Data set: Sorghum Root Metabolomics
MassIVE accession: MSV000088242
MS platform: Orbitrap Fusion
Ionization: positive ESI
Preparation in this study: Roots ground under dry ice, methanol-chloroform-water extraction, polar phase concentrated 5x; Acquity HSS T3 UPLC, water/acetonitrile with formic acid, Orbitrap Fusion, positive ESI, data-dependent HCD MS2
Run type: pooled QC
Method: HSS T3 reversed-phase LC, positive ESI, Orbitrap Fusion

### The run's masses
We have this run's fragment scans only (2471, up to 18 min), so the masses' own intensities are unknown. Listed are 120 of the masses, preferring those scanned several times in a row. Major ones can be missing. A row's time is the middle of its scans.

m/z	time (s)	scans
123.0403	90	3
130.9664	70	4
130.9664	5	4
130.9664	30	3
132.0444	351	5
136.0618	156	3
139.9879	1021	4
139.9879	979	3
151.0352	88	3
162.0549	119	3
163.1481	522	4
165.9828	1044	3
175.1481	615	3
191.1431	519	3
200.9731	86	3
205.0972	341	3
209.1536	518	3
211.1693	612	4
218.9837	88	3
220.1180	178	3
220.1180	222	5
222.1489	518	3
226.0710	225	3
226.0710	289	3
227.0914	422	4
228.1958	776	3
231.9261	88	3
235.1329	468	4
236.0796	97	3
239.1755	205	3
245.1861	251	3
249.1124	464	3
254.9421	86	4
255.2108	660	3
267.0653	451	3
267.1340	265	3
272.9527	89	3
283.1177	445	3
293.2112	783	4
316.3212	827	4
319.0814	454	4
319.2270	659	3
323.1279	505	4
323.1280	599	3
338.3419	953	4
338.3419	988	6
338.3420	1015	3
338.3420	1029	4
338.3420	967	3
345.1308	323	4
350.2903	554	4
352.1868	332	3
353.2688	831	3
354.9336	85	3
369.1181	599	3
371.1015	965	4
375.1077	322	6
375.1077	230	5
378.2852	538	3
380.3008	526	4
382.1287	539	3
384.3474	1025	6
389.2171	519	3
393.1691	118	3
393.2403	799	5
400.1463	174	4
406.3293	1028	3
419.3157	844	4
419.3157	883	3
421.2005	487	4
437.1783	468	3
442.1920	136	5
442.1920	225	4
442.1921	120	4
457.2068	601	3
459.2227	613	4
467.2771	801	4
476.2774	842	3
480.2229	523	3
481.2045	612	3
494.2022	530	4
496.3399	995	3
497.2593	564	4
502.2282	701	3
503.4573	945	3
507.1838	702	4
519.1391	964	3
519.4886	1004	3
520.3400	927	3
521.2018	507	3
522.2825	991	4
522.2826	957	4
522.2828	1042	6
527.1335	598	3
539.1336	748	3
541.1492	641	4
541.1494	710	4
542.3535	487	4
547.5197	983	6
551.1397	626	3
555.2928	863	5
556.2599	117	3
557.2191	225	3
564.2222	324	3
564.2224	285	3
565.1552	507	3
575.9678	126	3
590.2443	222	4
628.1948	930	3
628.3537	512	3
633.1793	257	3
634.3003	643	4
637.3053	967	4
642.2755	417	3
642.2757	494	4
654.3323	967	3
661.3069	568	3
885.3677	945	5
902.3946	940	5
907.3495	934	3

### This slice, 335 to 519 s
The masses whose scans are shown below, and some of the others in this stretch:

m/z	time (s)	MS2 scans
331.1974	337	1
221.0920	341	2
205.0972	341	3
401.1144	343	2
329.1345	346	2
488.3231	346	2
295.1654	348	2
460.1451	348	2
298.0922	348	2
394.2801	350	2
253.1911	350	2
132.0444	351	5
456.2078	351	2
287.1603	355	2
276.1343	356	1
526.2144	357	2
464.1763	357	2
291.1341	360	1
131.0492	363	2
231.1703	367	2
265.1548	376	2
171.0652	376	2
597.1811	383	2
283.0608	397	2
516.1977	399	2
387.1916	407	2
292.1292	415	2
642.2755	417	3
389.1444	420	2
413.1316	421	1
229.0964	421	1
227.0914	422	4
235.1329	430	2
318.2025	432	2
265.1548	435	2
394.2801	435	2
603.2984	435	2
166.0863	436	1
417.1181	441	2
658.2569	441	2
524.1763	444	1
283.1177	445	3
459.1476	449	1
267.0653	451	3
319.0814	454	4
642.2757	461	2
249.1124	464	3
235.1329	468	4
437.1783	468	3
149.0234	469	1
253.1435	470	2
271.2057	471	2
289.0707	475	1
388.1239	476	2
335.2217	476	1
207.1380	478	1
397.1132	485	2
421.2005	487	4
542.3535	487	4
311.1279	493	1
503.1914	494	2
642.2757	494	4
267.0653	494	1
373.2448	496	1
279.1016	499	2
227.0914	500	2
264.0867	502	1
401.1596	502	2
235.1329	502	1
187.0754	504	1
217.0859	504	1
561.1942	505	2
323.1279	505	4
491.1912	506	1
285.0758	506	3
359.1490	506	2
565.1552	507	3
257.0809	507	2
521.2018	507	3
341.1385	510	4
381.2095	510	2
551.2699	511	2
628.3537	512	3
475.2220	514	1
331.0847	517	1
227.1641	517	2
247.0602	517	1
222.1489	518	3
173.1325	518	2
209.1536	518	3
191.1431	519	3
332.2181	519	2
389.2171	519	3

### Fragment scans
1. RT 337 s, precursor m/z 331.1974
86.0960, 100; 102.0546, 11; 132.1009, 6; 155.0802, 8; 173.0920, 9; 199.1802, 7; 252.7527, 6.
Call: By mass alone: 173.0920 C7H13N2O3+, 102.0546 C4H8NO2+, 86.0960 C5H12N+. Commonly read as 86.0960 (leucine or isoleucine immonium), though other structures fit. Ranked ion formulas (unconfirmed): C14H27N4O5+, score 0.50.

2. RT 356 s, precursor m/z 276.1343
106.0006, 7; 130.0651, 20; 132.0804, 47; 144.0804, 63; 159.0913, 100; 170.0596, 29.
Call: [M+H]+ of C14H17N3O3; a weak lead is tryptophylalanine, CC(NC(=O)C(N)Cc1c[nH]c2ccccc12)C(=O)O or something close to it. Estimated probability 0.67.
Assigned peaks: 130.0651 = C9H8N+; 132.0804 = C9H10N+; 144.0804 = C10H10N+; 159.0913 = C10H11N2+; 170.0596 = C11H8NO+

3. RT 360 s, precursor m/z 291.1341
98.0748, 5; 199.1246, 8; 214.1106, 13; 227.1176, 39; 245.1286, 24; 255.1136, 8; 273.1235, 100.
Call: Ion C15H19N2O4+, likely [M+H]+ of C15H18N2O4; structure open.

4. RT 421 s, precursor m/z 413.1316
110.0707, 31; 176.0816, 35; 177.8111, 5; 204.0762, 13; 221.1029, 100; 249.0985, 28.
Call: By mass alone: 110.0707 C5H8N3+. Commonly read as 110.0707 (histidine immonium), though other structures fit. Ranked ion formulas (unconfirmed): C17H25N4O4S2+, score 0.12.

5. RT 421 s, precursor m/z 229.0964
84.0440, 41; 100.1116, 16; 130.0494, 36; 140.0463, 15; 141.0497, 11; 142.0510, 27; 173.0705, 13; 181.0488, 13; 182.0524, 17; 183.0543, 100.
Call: Precursor loses C2H6O to 183.0543. By mass alone: 84.0440 C4H6NO+. Commonly read as 84.0440 (glutamate or glutamine fragment), though other structures fit.

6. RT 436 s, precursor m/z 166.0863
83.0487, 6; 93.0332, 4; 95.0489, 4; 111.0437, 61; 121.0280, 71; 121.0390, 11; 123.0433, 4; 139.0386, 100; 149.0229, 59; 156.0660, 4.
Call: Composition C9H12NO2+; not identified further. Possibly formed in the source. Much of the strong signal is not assigned to this ion.

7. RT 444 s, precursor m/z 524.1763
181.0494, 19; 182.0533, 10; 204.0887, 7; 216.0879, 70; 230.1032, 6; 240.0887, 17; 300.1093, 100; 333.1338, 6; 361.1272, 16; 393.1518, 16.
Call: Ranked ion formulas (unconfirmed): C21H32N3NaO9P+, score 0.12.

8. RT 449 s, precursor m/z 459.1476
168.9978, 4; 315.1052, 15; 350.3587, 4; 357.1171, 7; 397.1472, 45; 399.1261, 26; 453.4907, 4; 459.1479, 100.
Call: Ion C18H28NaO12+, likely [M+Na]+ of C18H28O12; structure open.

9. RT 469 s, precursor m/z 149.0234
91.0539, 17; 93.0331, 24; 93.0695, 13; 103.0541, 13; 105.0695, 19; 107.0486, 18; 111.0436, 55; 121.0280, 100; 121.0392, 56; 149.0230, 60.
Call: Best ion formula, uncertain: C8H5O3+. Possibly formed in the source. Much of the strong signal is not assigned to this ion.

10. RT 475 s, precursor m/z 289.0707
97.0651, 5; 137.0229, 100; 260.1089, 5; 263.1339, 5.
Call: Composition C15H13O6+; not identified further. Estimated probability 0.99.
Assigned peaks: 137.0229 = C7H5O3+

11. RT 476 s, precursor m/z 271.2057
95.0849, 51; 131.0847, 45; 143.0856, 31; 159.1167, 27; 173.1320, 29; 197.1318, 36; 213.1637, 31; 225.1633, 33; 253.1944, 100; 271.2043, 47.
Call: Composition C19H27O+; not identified further. Estimated probability 1.00.
Assigned peaks: 95.0849 = C7H11+; 131.0847 = C10H11+; 143.0856 = C11H11+; 159.1167 = C12H15+; 173.1320 = C13H17+ (C6H10O lost); 197.1318 = C15H17+ (C4H10O lost); 213.1637 = C16H21+ (C3H6O lost); 225.1633 = C17H21+ (C2H6O lost); 253.1944 = C19H25+ (H2O lost); 271.2043 = precursor

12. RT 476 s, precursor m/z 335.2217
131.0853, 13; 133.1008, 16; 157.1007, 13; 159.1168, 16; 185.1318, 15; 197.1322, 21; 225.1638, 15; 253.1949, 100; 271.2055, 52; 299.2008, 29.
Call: Composition C20H31O4+; not identified further. Estimated probability 0.99.
Assigned peaks: 131.0853 = C10H11+; 133.1008 = C10H13+; 157.1007 = C12H13+; 159.1168 = C12H15+; 185.1318 = C14H17+; 225.1638 = C17H21+; 253.1949 = C19H25+; 271.2055 = C19H27O+ (CH2O2 + H2O lost)

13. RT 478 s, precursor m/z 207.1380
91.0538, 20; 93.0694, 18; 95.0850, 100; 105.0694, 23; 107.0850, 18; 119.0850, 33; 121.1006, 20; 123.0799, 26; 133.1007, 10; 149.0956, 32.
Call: Ion C13H19O2+, likely [M+H]+ of C13H18O2; structure open. Estimated probability 0.81.
Assigned peaks: 91.0538 = C7H7+; 93.0694 = C7H9+; 95.0850 = C7H11+; 105.0694 = C8H9+; 107.0850 = C8H11+; 119.0850 = C9H11+ (C4H8O2 lost); 121.1006 = C9H13+ (C4H6O2 lost); 123.0799 = C8H11O+ (C5H8O lost); 133.1007 = C10H13+ (C3H6O2 lost); 149.0956 = C10H13O+ (C3H6O lost)
Candidates for C13H18O2 [M+H]+, with the chance of each: 4-Oxo-b-ionone, CC(=O)C=CC1=C(C)C(=O)CCC1(C)C 6%; 3,5,5-trimethyl-4-[(E)-3-oxobut-1-enyl]cyclohex-3-en-1-one, CC(=O)C=CC1=C(C)CC(=O)CC1(C)C 4%; not listed 90%

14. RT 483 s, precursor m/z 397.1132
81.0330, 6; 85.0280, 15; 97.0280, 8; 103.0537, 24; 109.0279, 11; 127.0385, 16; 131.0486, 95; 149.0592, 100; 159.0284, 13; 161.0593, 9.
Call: Ion C18H21O10+, likely [M+H]+ of C18H20O10; structure open. Estimated probability 0.75.
Assigned peaks: 81.0330 = C5H5O+; 85.0280 = C4H5O2+; 97.0280 = C5H5O2+; 103.0537 = C8H7+; 109.0279 = C6H5O2+; 127.0385 = C6H7O3+; 131.0486 = C9H7O+; 149.0592 = C9H9O2+; 159.0284 = C6H7O5+; 161.0593 = C10H9O2+
Candidates for C18H20O10 [M+H]+, with the chance of each: O=C(O)CC(=O)OCC1OC(OC(=O)C=Cc2ccccc2)C(O)C(O)C1O (in silico) 17%; not listed 83%

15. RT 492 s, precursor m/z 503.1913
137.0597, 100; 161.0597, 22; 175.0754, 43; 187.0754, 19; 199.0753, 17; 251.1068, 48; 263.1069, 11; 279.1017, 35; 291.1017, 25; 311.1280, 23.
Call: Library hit: Dehydrodiconiferyl alcohol 4-O-beta-D-glucopyranoside; C26H32O11; [M+H-H2O]+; COc1cc(C2Oc3c(OC)cc(C=CCO)cc3C2CO)ccc1OC1OC(CO)C(O)C(O)C1O. Isomers are not excluded.
Assigned peaks: 137.0597 = C8H9O2+; 161.0597 = C10H9O2+; 175.0754 = C11H11O2+; 187.0754 = C12H11O2+; 199.0753 = C13H11O2+; 251.1068 = C17H15O2+

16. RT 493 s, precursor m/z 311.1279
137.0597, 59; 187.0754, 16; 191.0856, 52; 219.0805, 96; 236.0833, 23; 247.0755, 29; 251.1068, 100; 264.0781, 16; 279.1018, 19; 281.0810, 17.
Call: Composition C19H19O4+; not identified further. Estimated probability 1.00.
Assigned peaks: 137.0597 = C8H9O2+; 187.0754 = C12H11O2+; 191.0856 = C15H11+; 219.0805 = C16H11O+ (C3H8O3 lost); 236.0833 = C16H12O2+•; 247.0755 = C17H11O2+; 251.1068 = C17H15O2+ (C2H4O2 lost); 264.0781 = C17H12O3+•

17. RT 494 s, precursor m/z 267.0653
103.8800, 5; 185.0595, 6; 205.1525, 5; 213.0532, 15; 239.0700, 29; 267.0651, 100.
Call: Composition C16H11O4+; not identified further. Estimated probability 0.99.
Assigned peaks: 185.0595 = C12H9O2+ (C4H2O2 lost); 213.0532 = C13H9O3+ (C3H2O lost); 239.0700 = C15H11O3+ (CO lost); 267.0651 = precursor

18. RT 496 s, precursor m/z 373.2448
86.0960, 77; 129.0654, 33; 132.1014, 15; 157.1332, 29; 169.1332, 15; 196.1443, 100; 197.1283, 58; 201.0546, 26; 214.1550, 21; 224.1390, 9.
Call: Ion C17H33N4O5+, likely [M+H]+ of C17H32N4O5; structure open. Estimated probability 0.99.
Assigned peaks: 86.0960 = C5H12N+; 129.0654 = C5H9N2O2+; 132.1014 = C6H14NO2+; 157.1332 = C8H17N2O+; 169.1332 = C9H17N2O+; 196.1443 = C10H18N3O+; 197.1283 = C10H17N2O2+; 201.0546 = C12H9O3+; 214.1550 = C10H20N3O2+; 224.1390 = C11H18N3O2+

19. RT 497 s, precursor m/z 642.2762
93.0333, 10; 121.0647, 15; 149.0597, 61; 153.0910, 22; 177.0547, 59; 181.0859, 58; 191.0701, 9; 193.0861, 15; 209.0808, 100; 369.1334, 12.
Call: Ion C30H44NO14+, likely [M+NH4]+ of C30H40O14; structure open. Estimated probability 0.89.
Assigned peaks: 93.0333 = C6H5O+; 121.0647 = C8H9O+; 149.0597 = C9H9O2+; 153.0910 = C9H13O2+; 177.0547 = C10H9O3+; 181.0859 = C10H13O3+; 191.0701 = C11H11O3+; 193.0861 = C11H13O3+; 209.0808 = C11H13O4+

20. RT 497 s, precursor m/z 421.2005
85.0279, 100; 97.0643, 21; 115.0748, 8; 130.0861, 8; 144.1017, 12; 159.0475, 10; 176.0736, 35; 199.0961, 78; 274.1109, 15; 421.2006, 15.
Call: Ion C18H33N2O7S+, likely [M+H]+ of C18H32N2O7S; structure open. Estimated probability 0.88.
Assigned peaks: 85.0279 = C4H5O2+; 97.0643 = C6H9O+; 115.0748 = C6H11O2+; 130.0861 = C6H12NO2+; 144.1017 = C7H14NO2+; 159.0475 = C7H11O2S+; 176.0736 = C7H14NO2S+; 199.0961 = C10H15O4+; 421.2006 = precursor
Candidates for C18H32N2O7S [M+H]+, with the chance of each: CCCC(CC(=O)OC(CC(=O)[O-])C[N+](C)(C)C)SCC(NC(C)=O)C(=O)O (in silico) 18%; not listed 82%

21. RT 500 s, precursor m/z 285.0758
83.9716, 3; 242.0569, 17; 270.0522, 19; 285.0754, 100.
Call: Composition C16H13O5+; not identified further. Estimated probability 0.99.
Assigned peaks: 242.0569 = C14H10O4+•; 270.0522 = C15H10O5+•; 285.0754 = precursor
Candidates, with the chance of each: 2-(3-hydroxy-4-methoxyphenyl)chromenylium-5,7-diol, COc1ccc(-c2ccc3c(O)cc(O)cc3[o+]2)cc1O as [M]+ 24%; 5,6-dihydroxy-2-(4-methoxyphenyl)chromen-4-one, COc1ccc(-c2cc(=O)c3c(O)c(O)ccc3o2)cc1 as [M+H]+ 5%; not listed 71%

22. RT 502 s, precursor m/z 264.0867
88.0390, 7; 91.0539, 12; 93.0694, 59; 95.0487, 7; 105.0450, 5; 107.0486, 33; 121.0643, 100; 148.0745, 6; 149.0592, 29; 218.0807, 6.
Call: Composition C13H14NO5+; not identified further. Estimated probability 0.96.
Assigned peaks: 88.0390 = C3H6NO2+; 91.0539 = C7H7+; 93.0694 = C7H9+; 95.0487 = C6H7O+; 107.0486 = C7H7O+; 121.0643 = C8H9O+; 148.0745 = C9H10NO+; 149.0592 = C9H9O2+; 218.0807 = C12H12NO3+ (CH2O2 lost)

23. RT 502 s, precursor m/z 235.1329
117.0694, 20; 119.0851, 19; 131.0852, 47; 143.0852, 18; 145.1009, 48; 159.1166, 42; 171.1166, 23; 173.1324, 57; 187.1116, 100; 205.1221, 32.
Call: Ion C14H19O3+, likely [M+H]+ of C14H18O3; structure open. Estimated probability 0.76.
Assigned peaks: 117.0694 = C9H9+; 119.0851 = C9H11+; 131.0852 = C10H11+; 143.0852 = C11H11+ (C3H8O3 lost); 145.1009 = C11H13+ (C3H6O3 lost); 159.1166 = C12H15+ (C2H4O3 lost); 171.1166 = C13H15+ (CH2O2 + H2O lost); 173.1324 = C13H17+ (CH2O3 lost); 187.1116 = C13H15O+ (CH4O2 lost); 205.1221 = C13H17O2+ (CH2O lost)
Candidates for C14H18O3 [M+H]+, with the chance of each: Pterosin G, Cc1cc2c(c(C)c1CCO)C(=O)C(CO)C2 7%; CC1=CC2CC(C)(C)C(O)C2C2=C1COC2=O 4%; not listed 89%

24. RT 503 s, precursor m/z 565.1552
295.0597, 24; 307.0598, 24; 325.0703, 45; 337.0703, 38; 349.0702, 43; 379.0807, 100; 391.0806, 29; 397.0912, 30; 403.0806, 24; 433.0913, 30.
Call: C26H28O14, seen as [M+H]+. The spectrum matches Isoschaftoside, O=c1cc(-c2ccc(O)cc2)oc2c(C3OC(CO)C(O)C(O)C3O)c(O)c(C3OCC(O)C(O)C3O)c(O)c12 (MSI level 2). A positional isomer or stereoisomer could give the same spectrum.
Assigned peaks: 295.0597 = C17H11O5+; 307.0598 = C18H11O5+; 325.0703 = C18H13O6+; 337.0703 = C19H13O6+; 397.0912 = C21H17O8+; 403.0806 = C23H15O7+; 433.0913 = C24H17O8+

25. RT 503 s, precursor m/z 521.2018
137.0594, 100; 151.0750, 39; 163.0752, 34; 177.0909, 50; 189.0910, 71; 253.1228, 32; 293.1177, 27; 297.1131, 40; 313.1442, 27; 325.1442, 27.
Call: Composition C26H33O11+; not identified further. Estimated probability 1.00.
Assigned peaks: 137.0594 = C8H9O2+; 151.0750 = C9H11O2+; 163.0752 = C10H11O2+; 177.0909 = C11H13O2+; 189.0910 = C12H13O2+

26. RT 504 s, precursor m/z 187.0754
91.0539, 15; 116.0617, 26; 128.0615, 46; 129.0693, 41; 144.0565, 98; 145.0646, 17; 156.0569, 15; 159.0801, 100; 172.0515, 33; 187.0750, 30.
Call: Composition C12H11O2+; not identified further. Estimated probability 1.00.
Assigned peaks: 91.0539 = C7H7+ (C5H4O2 lost); 116.0617 = C9H8+•; 128.0615 = C10H8+•; 129.0693 = C10H9+ (C2H2O2 lost); 144.0565 = C10H8O+•; 145.0646 = C10H9O+ (C2H2O lost); 156.0569 = C11H8O+•; 159.0801 = C11H11O+ (CO lost); 172.0515 = C11H8O2+•; 187.0750 = precursor

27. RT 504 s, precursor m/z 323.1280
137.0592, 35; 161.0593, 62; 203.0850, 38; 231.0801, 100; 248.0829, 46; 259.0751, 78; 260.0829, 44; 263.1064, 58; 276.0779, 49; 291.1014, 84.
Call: Composition C20H19O4+; not identified further. Estimated probability 1.00.
Assigned peaks: 137.0592 = C8H9O2+; 161.0593 = C10H9O2+; 203.0850 = C16H11+; 231.0801 = C17H11O+ (C3H8O3 lost); 248.0829 = C17H12O2+•; 259.0751 = C18H11O2+; 260.0829 = C18H12O2+•; 263.1064 = C18H15O2+ (C2H4O2 lost); 276.0779 = C18H12O3+•; 291.1014 = C19H15O3+ (CH4O lost)

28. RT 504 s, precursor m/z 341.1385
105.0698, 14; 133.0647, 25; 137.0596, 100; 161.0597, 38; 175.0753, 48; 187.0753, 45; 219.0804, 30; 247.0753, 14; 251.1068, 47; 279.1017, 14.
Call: Composition C20H21O5+; not identified further. Estimated probability 1.00.
Assigned peaks: 105.0698 = C8H9+; 133.0647 = C9H9O+; 137.0596 = C8H9O2+; 161.0597 = C10H9O2+; 175.0753 = C11H11O2+; 187.0753 = C12H11O2+; 219.0804 = C16H11O+; 247.0753 = C17H11O2+; 251.1068 = C17H15O2+ (C3H6O3 lost)
Candidates for C20H22O6 [M+H-H2O]+, with the chance of each: Dehydrodiconiferyl alcohol, COc1cc(C2Oc3c(OC)cc(C=CCO)cc3C2CO)ccc1O 9%; COc1cc(C2Oc3cc(C=CCO)cc(OC)c3C2CO)ccc1O 3%; not listed 88%

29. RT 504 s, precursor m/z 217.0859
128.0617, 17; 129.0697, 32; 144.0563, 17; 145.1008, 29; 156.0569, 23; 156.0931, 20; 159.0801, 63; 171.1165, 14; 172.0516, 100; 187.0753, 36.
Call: Composition C13H13O3+; not identified further. Estimated probability 1.00.
Assigned peaks: 128.0617 = C10H8+•; 129.0697 = C10H9+ (C3H4O3 lost); 144.0563 = C10H8O+•; 145.1008 = C11H13+ (C2O3 lost); 156.0569 = C11H8O+•; 156.0931 = C12H12+•; 159.0801 = C11H11O+ (C2H2O2 lost); 172.0516 = C11H8O2+•; 187.0753 = C12H11O2+ (CH2O lost)

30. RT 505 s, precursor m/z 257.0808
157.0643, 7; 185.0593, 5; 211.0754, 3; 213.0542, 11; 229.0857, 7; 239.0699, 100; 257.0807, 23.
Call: Composition C15H13O4+; not identified further. Estimated probability 1.00.
Assigned peaks: 157.0643 = C11H9O+; 185.0593 = C12H9O2+ (C3H4O2 lost); 213.0542 = C13H9O3+ (C2H4O lost); 229.0857 = C14H13O3+ (CO lost); 239.0699 = C15H11O3+ (H2O lost); 257.0807 = precursor

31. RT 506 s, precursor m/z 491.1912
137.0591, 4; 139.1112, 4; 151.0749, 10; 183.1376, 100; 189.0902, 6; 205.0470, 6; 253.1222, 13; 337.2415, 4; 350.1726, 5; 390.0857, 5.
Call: Best ion formula, uncertain: C25H31O10+. This ion alone may not settle the call. Estimated probability 0.86.
Assigned peaks: 137.0591 = C8H9O2+; 139.1112 = C9H15O+; 151.0749 = C9H11O2+; 183.1376 = C11H19O2+; 189.0902 = C12H13O2+; 253.1222 = C17H17O2+

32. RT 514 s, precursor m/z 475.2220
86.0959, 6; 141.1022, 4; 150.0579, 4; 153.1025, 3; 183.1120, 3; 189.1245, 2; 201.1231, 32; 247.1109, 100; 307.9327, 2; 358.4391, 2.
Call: Composition C20H35N4O7S+; not identified further. Estimated probability 0.99. Class: Polypeptides.
Assigned peaks: 86.0959 = C5H12N+; 141.1022 = C7H13N2O+; 201.1231 = C9H17N2O3+

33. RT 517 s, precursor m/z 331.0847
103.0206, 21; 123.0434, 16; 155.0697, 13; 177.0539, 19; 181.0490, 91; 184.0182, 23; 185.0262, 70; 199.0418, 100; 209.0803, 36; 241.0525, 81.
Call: Ion C14H19O7S+, likely [M+H]+ of C14H18O7S; structure open. Estimated probability 0.97.
Assigned peaks: 103.0206 = C4H7OS+; 123.0434 = C7H7O2+; 155.0697 = C8H11O3+; 177.0539 = C10H9O3+; 181.0490 = C9H9O4+; 184.0182 = C8H8O3S+•; 185.0262 = C8H9O3S+; 199.0418 = C9H11O3S+; 209.0803 = C11H13O4+; 241.0525 = C11H13O4S+ (C3H6O3 lost)
Candidates for C14H18O7S [M+H]+, with the chance of each: COc1cc(C(=O)CCSCC(O)C(=O)O)cc(OC)c1O (in silico) 15%; not listed 85%

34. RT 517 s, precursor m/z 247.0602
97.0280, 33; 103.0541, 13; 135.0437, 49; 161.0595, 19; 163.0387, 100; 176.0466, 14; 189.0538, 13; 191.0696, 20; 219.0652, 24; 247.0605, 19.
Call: Composition C13H11O5+; not identified further. Estimated probability 1.00.
Assigned peaks: 97.0280 = C5H5O2+; 103.0541 = C8H7+; 135.0437 = C8H7O2+; 161.0595 = C10H9O2+ (C3H2O3 lost); 163.0387 = C9H7O3+ (C4H4O2 lost); 176.0466 = C10H8O3+•; 189.0538 = C11H9O3+ (C2H2O2 lost); 191.0696 = C11H11O3+ (C2O2 lost); 219.0652 = C12H11O4+ (CO lost); 247.0605 = precursor

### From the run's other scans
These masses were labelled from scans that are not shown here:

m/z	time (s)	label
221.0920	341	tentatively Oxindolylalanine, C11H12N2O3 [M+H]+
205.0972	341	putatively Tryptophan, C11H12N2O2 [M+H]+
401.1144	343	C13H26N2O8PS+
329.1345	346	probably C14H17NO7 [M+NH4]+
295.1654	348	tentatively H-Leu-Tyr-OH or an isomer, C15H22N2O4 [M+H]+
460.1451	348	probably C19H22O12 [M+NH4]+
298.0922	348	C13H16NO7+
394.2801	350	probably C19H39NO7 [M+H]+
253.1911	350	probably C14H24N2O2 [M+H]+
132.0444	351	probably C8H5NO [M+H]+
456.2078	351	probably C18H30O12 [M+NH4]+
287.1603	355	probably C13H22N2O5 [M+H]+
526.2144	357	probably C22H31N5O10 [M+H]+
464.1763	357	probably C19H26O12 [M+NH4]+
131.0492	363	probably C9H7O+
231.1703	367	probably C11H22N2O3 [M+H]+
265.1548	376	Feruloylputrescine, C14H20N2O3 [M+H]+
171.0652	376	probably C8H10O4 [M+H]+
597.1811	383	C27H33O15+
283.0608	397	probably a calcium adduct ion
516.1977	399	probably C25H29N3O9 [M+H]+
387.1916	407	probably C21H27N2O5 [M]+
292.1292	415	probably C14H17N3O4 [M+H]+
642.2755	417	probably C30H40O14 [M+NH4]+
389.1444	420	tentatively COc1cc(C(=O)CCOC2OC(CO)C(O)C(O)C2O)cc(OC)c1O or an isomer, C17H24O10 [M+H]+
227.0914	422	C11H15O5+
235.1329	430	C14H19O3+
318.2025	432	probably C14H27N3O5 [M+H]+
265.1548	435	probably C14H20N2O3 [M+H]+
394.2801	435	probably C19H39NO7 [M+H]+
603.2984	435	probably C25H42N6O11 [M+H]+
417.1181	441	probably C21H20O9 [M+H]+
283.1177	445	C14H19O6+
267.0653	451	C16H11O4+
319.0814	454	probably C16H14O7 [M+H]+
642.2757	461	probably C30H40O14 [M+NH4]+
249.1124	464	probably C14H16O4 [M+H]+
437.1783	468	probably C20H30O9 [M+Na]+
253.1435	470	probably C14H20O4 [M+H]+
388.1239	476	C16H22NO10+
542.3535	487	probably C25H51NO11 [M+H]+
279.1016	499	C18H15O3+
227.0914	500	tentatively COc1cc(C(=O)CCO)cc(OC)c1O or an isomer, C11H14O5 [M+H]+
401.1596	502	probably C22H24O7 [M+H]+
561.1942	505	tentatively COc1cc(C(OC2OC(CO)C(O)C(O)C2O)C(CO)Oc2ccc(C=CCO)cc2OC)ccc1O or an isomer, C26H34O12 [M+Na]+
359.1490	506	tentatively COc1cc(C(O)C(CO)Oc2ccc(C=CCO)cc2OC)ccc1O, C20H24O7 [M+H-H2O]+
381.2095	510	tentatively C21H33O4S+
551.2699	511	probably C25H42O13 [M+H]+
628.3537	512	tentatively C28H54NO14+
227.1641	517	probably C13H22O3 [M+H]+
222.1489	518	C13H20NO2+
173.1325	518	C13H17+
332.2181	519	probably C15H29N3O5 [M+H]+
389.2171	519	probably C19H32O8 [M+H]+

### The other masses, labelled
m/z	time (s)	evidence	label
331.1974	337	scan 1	no label
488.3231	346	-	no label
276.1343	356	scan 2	tentatively tryptophylalanine or an isomer, C14H17N3O3 [M+H]+
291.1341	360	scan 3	probably C15H18N2O4 [M+H]+
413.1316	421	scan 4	no label
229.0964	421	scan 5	no label
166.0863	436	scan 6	probably C9H12NO2+ (the spectrum may be mixed)
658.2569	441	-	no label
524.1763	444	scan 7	no label
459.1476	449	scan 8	probably C18H28O12 [M+Na]+
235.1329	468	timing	probably [M+H-H2O]+ of the molecule that gives 253.1435 (C14H20O4)
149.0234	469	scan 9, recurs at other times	tentatively C8H5O3+ (the spectrum may be mixed) (perhaps background, or a peak's tail)
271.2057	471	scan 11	C19H27O+
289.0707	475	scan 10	C15H13O6+
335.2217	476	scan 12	C20H31O4+
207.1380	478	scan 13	probably C13H18O2 [M+H]+
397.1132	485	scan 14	probably C18H20O10 [M+H]+
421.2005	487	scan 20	probably C18H32N2O7S [M+H]+
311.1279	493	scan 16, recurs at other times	C19H19O4+ (perhaps background, or a peak's tail)
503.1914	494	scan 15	putatively Dehydrodiconiferyl alcohol 4-O-beta-D-glucopyranoside or an isomer, C26H32O11 [M+H-H2O]+
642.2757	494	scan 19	probably C30H40O14 [M+NH4]+
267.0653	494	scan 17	C16H11O4+
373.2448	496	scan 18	probably C17H32N4O5 [M+H]+
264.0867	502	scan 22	C13H14NO5+
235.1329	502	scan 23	probably C14H18O3 [M+H]+
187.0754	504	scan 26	C12H11O2+
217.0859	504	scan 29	C13H13O3+
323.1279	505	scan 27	C20H19O4+
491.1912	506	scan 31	tentatively C25H31O10+
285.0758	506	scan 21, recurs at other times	C16H13O5+ (perhaps background, or a peak's tail)
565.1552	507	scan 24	putatively Isoschaftoside, C26H28O14 [M+H]+
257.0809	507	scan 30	C15H13O4+
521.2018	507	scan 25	C26H33O11+
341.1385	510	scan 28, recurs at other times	C20H21O5+ (perhaps background, or a peak's tail)
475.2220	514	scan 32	C20H35N4O7S+
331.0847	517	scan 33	probably C14H18O7S [M+H]+
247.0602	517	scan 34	C13H11O5+
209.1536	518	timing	probably [M+H-H2O]+ of the molecule that gives 227.1641 (C13H22O3)
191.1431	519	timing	probably [M+H-2H2O]+ of the molecule that gives 227.1641 (C13H22O3)

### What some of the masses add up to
- At 470 s, 2 masses probably come from one molecule, C14H20O4: 253.1435 [M+H]+ and 235.1329 [M+H-H2O]+.
- At 517 s, 3 masses probably come from one molecule, C13H22O3: 227.1641 [M+H]+, 209.1536 [M+H-H2O]+ and 191.1431 [M+H-2H2O]+.